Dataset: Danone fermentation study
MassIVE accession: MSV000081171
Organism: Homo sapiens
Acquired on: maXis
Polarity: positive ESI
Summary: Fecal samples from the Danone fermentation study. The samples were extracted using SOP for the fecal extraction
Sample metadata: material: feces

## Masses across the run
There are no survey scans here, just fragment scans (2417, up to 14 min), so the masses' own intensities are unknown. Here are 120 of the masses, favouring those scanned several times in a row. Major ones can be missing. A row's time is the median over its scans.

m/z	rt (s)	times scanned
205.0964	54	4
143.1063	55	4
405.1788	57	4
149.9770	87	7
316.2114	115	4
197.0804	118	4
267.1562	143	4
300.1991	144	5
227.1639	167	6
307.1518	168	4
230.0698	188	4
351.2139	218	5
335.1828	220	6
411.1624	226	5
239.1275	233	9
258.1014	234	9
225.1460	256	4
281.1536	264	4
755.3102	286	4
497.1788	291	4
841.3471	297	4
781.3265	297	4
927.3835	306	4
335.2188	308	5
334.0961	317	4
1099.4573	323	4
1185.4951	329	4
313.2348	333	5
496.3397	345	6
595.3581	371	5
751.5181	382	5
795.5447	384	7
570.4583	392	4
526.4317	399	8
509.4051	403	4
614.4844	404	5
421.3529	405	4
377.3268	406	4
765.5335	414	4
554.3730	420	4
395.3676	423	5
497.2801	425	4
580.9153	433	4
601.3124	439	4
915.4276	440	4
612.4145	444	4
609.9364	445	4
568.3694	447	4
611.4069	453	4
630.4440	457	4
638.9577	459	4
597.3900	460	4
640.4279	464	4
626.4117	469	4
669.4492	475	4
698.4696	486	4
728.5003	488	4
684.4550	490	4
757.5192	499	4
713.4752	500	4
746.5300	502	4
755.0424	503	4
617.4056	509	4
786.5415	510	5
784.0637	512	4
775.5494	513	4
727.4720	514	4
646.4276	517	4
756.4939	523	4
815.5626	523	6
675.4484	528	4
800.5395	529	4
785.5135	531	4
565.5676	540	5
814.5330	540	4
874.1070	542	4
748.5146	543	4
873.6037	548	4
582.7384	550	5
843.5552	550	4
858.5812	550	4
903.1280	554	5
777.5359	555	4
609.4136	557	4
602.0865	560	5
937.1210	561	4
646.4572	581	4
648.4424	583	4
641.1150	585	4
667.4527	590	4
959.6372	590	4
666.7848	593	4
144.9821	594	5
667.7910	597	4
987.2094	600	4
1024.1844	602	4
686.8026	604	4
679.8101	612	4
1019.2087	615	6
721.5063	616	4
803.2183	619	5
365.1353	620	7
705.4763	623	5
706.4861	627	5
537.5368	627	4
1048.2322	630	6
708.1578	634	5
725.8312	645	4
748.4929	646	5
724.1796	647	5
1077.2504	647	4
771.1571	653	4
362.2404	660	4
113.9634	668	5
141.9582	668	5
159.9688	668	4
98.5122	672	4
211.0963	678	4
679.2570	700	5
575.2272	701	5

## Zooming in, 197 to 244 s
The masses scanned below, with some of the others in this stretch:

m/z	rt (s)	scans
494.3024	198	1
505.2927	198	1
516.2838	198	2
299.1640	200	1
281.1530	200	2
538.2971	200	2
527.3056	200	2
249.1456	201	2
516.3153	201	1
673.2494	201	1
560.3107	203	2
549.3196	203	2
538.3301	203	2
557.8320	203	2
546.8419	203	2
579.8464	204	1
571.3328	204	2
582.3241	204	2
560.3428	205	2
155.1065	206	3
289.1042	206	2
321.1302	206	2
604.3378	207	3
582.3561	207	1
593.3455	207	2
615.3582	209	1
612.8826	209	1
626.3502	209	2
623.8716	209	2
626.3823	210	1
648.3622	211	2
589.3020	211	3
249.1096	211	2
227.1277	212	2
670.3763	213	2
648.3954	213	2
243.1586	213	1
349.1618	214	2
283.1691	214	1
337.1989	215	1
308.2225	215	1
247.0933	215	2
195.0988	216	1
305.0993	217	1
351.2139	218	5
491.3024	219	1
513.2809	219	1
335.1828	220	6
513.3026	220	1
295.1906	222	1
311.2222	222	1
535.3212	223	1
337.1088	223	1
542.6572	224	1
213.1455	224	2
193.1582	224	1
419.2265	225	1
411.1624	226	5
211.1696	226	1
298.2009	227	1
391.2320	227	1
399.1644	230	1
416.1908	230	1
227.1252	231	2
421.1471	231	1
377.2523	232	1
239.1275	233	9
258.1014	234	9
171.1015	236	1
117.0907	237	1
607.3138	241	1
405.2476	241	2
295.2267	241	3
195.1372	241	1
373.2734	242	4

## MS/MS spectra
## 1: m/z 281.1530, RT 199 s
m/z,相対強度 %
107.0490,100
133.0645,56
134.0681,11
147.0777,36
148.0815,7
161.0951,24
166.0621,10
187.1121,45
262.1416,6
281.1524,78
Ion formula C19H21O2+; adduct and structure open. This scan alone may not settle the call. (p = 0.92)

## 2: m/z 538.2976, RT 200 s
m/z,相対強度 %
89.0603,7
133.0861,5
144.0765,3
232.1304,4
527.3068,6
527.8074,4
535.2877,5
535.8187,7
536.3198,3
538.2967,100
Ion formula probably C26H45NNaO9+. This ion alone may not settle the call.

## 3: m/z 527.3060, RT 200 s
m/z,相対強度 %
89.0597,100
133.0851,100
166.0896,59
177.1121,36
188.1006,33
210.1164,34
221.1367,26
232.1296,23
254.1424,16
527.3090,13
Ion formula probably C24H47O12+. This scan alone may not settle the call. (p = 0.90)

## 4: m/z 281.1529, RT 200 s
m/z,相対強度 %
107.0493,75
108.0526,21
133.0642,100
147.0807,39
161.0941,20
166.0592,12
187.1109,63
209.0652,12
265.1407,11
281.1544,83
Ion formula C19H21O2+; adduct and structure open. (p = 0.98)

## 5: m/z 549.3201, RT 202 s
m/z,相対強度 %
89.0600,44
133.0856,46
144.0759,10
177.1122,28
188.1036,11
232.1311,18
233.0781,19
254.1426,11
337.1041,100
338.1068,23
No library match. No formula scored well. Small ions: 144.0759 C5H10N3O2+, 89.0600 C4H9O2+. Commonly read as 89.0600 (polyethylene glycol unit), though other structures fit.

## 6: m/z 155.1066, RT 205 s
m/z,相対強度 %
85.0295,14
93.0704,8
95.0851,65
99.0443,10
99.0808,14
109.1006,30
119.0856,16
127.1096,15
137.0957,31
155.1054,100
Ion formula C9H15O2+; adduct and structure open. (p = 1.00)

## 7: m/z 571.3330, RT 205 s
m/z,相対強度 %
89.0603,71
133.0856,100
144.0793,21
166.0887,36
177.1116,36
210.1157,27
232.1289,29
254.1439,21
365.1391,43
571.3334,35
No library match. No formula scored well. Small ions: 89.0603 C4H9O2+. Commonly read as 89.0603 (polyethylene glycol unit), though other structures fit.

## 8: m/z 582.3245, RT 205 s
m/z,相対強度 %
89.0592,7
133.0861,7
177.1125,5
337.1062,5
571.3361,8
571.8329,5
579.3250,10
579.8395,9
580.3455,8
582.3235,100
Ion formula probably C28H49NNaO10+. This ion alone may not settle the call.

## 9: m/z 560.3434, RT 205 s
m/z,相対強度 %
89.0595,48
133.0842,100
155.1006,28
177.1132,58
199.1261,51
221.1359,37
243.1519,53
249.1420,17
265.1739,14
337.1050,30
Ion formula probably C28H50NO10+. This scan alone may not settle the call. Some main peaks are unassigned, so the spectrum may be mixed.

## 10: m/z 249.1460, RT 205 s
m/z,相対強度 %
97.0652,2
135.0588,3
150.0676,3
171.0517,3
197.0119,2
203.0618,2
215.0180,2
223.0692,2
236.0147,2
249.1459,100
Ion formula probably C13H22NaO3+. This ion alone may not settle the call.

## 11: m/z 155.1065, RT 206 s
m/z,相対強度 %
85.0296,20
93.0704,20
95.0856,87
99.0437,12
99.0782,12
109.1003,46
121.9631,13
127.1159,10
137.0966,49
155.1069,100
C9H15O2+; most likely C9H14O2 as [M+H]+. No structure assigned. This scan alone may not settle the call. (p = 0.86).
Structure candidates for C9H14O2 [M+H]+, most likely first:
  5-pent-1-enyloxolan-2-one, CCCC=CC1CCC(=O)O1: 13%
  5-(3-methylbut-1-enyl)oxolan-2-one, CC(C)C=CC1CCC(=O)O1: 4%
  something else: 83%

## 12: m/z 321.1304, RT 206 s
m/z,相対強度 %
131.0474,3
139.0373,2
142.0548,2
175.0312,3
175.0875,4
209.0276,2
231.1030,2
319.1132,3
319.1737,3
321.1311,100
Ion formula probably C15H22NaO6+. This scan alone may not settle the call.

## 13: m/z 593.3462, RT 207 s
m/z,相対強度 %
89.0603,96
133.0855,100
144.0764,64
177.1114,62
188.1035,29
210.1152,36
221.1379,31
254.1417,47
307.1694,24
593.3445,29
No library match. No formula scored well. Small ions: 144.0764 C5H10N3O2+, 89.0603 C4H9O2+. Commonly read as 89.0603 (polyethylene glycol unit), though other structures fit.

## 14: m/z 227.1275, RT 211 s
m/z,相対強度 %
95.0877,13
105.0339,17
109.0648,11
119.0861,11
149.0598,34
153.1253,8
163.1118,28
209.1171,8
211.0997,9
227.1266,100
Ion formula C12H19O4+; adduct and structure open. (p = 0.98)

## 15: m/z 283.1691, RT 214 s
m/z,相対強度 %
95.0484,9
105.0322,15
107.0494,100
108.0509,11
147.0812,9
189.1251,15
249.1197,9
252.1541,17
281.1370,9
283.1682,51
Ion formula C19H23O2+; adduct and structure open. (p = 0.94)

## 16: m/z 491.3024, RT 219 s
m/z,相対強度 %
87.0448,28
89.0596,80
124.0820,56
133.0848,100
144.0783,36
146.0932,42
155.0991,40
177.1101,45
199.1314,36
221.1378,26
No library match. No formula scored well. Small ions: 89.0596 C4H9O2+, 87.0448 C4H7O2+. Commonly read as 89.0596 (polyethylene glycol unit), though other structures fit.

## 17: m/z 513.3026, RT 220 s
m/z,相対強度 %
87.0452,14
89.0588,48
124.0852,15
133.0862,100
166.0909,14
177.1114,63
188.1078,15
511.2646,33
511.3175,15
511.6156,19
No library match. No formula scored well. Small ions: 133.0862 C6H13O3+, 89.0588 C4H9O2+. Commonly read as 133.0862 (polyethylene glycol unit), 89.0588 (polyethylene glycol unit), though other structures fit.

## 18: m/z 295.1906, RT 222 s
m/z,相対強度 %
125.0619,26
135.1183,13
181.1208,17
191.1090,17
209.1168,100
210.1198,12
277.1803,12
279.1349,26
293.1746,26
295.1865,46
Ion formula C17H27O4+; adduct and structure open.

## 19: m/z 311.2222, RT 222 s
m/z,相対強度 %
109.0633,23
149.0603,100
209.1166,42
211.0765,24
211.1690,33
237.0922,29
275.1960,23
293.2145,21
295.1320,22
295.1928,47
Ion formula probably C18H31O4+. Some main peaks are unassigned, so the spectrum may be mixed.

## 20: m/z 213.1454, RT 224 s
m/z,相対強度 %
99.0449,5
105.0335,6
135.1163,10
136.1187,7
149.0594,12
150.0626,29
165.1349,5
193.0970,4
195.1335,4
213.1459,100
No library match. No formula scored well. Neutral losses: H2O to 195.1335.

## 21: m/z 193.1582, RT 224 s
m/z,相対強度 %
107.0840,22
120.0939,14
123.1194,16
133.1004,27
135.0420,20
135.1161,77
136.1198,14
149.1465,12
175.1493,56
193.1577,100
Ion formula C13H21O+; adduct and structure open. This scan alone may not settle the call.

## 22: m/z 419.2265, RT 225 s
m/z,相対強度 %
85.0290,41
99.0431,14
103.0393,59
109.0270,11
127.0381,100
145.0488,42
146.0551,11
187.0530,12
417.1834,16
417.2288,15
Ion formula probably C20H35O9+.

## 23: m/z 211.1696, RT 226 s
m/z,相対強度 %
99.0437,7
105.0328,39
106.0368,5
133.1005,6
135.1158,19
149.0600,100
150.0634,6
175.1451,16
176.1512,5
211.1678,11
Ion formula C13H23O2+; adduct and structure open. This scan alone may not settle the call. Some main peaks are unassigned, so the spectrum may be mixed.

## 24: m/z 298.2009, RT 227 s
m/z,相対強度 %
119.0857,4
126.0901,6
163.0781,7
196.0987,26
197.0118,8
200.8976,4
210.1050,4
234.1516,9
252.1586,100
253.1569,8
Ion formula C16H28NO4+; adduct and structure open. (p = 0.93)

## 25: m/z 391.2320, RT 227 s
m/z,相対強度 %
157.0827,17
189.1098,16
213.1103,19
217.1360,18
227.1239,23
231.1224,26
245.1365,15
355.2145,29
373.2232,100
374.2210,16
Ion formula probably C20H31N4O4+. This scan alone may not settle the call. (p = 0.73)

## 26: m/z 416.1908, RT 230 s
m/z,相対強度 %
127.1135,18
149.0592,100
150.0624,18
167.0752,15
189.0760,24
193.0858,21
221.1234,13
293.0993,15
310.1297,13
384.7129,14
Ion formula probably C20H26N5O5+. This scan alone may not settle the call. (p = 0.69)

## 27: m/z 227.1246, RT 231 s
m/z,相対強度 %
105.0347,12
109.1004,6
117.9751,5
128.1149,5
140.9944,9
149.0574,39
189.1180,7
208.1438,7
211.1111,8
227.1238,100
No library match. No formula scored well.

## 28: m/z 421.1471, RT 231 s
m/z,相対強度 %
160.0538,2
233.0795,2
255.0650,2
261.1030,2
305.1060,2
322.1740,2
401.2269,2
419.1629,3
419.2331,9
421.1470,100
Ion formula probably C20H22N4NaO5+. This ion alone may not settle the call.

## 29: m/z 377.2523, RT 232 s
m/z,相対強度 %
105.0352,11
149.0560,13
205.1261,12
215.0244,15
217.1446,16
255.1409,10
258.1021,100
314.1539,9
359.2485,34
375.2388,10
Ion formula C19H37O7+; adduct and structure open. This scan alone may not settle the call. Some main peaks are unassigned, so the spectrum may be mixed.

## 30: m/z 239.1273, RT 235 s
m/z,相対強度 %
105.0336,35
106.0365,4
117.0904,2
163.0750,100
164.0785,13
C13H19O4+; most likely C13H18O4 as [M+H]+. No structure assigned. (p = 1.00) Likely class: Benzene and substituted derivatives.

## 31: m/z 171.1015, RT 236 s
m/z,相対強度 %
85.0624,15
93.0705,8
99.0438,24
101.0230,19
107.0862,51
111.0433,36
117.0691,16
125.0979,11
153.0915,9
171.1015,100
Ion formula C9H15O3+; adduct and structure open. (p = 1.00)

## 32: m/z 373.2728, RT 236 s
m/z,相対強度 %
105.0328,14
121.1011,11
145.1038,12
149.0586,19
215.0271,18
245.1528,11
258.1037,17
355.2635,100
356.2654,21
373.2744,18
Ion formula C24H37O3+; adduct and structure open. (p = 0.92)

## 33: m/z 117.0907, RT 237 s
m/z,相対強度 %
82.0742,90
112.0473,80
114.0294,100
C6H13O2+; most likely C6H12O2 as [M+H]+. No structure assigned.

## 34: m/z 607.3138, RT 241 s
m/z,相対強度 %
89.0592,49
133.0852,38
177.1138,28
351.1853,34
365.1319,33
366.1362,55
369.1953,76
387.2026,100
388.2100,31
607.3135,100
C33H43N4O7+; most likely C33H42N4O7 as [M+H]+. No structure assigned. (p = 0.87) Likely class: Tetrapyrroles and derivatives. This scan alone may not settle the call.

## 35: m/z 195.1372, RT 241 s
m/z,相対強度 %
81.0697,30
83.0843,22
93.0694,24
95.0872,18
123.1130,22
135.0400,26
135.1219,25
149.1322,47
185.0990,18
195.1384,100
Ion formula C12H19O2+; adduct and structure open.

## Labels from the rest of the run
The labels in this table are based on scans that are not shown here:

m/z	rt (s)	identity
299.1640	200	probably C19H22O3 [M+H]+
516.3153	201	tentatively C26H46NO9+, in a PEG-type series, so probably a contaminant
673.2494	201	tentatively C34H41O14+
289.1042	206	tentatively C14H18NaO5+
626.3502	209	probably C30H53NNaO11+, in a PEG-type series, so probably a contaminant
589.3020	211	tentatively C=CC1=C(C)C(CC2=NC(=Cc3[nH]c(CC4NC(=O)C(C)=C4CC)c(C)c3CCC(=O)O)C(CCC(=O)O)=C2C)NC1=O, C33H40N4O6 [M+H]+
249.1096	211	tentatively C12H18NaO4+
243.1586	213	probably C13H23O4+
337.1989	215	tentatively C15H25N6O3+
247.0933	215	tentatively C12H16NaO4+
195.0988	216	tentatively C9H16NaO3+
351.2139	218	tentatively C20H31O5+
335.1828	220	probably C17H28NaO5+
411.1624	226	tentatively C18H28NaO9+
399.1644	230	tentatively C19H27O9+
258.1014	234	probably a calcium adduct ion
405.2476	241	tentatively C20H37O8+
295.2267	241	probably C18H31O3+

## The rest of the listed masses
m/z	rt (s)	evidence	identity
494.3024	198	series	probably a PEG-type polymer or detergent, one of a series 44.026 Da apart in neutral mass
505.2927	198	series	probably a PEG-type polymer or detergent, one of a series 44.026 Da apart in neutral mass
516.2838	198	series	probably a PEG-type polymer or detergent, one of a series 44.026 Da apart in neutral mass
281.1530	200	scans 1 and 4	probably C19H21O2+
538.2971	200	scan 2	tentatively C26H45NNaO9+, in a PEG-type series, so probably a contaminant
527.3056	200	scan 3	tentatively C24H47O12+, in a PEG-type series, so probably a contaminant
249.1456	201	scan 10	tentatively C13H22NaO3+
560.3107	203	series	probably a PEG-type polymer or detergent, one of a series 44.026 Da apart in neutral mass
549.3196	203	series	probably a PEG-type polymer or detergent, one of a series 44.026 Da apart in neutral mass
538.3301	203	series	probably a PEG-type polymer or detergent, one of a series 44.026 Da apart in neutral mass
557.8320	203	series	probably a PEG-type polymer or detergent, one of a series 44.026 Da apart in neutral mass
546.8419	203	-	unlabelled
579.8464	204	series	probably a PEG-type polymer or detergent, one of a series 44.026 Da apart in neutral mass
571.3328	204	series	probably a PEG-type polymer or detergent, one of a series 44.026 Da apart in neutral mass
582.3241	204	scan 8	tentatively C28H49NNaO10+, in a PEG-type series, so probably a contaminant
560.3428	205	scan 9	tentatively C28H50NO10+ (the spectrum may be mixed), in a PEG-type series, so probably a contaminant
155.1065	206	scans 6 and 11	probably C9H14O2 [M+H]+
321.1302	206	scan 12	tentatively C15H22NaO6+
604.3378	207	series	probably a PEG-type polymer or detergent, one of a series 44.026 Da apart in neutral mass
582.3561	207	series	probably a PEG-type polymer or detergent, one of a series 44.026 Da apart in neutral mass
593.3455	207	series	probably a PEG-type polymer or detergent, one of a series 44.026 Da apart in neutral mass
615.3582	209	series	probably a PEG-type polymer or detergent, one of a series 44.026 Da apart in neutral mass
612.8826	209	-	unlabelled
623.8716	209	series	probably a PEG-type polymer or detergent, one of a series 44.026 Da apart in neutral mass
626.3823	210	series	probably a PEG-type polymer or detergent, one of a series 44.026 Da apart in neutral mass
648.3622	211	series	probably a PEG-type polymer or detergent, one of a series 44.026 Da apart in neutral mass
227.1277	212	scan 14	C12H19O4+
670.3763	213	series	probably a PEG-type polymer or detergent, one of a series 44.026 Da apart in neutral mass
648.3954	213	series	probably a PEG-type polymer or detergent, one of a series 44.026 Da apart in neutral mass
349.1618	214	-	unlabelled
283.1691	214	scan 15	C19H23O2+
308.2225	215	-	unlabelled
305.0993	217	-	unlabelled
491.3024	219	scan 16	unlabelled
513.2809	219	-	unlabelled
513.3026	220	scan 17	unlabelled
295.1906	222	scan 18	probably C17H27O4+
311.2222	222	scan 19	tentatively C18H31O4+ (the spectrum may be mixed)
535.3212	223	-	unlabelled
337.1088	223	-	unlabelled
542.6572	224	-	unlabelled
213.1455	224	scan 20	unlabelled
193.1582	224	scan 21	probably C13H21O+
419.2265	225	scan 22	tentatively C20H35O9+
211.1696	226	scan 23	probably C13H23O2+ (the spectrum may be mixed)
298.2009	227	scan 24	C16H28NO4+
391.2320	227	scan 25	tentatively C20H31N4O4+
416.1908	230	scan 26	tentatively C20H26N5O5+
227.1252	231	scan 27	unlabelled
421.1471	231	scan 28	tentatively C20H22N4NaO5+
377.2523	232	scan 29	probably C19H37O7+ (the spectrum may be mixed)
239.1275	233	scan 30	probably C13H18O4 [M+H]+
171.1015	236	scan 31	C9H15O3+
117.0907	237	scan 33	probably C6H12O2 [M+H]+
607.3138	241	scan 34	probably C33H42N4O7 [M+H]+
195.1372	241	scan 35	probably C12H19O2+
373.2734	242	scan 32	C24H37O3+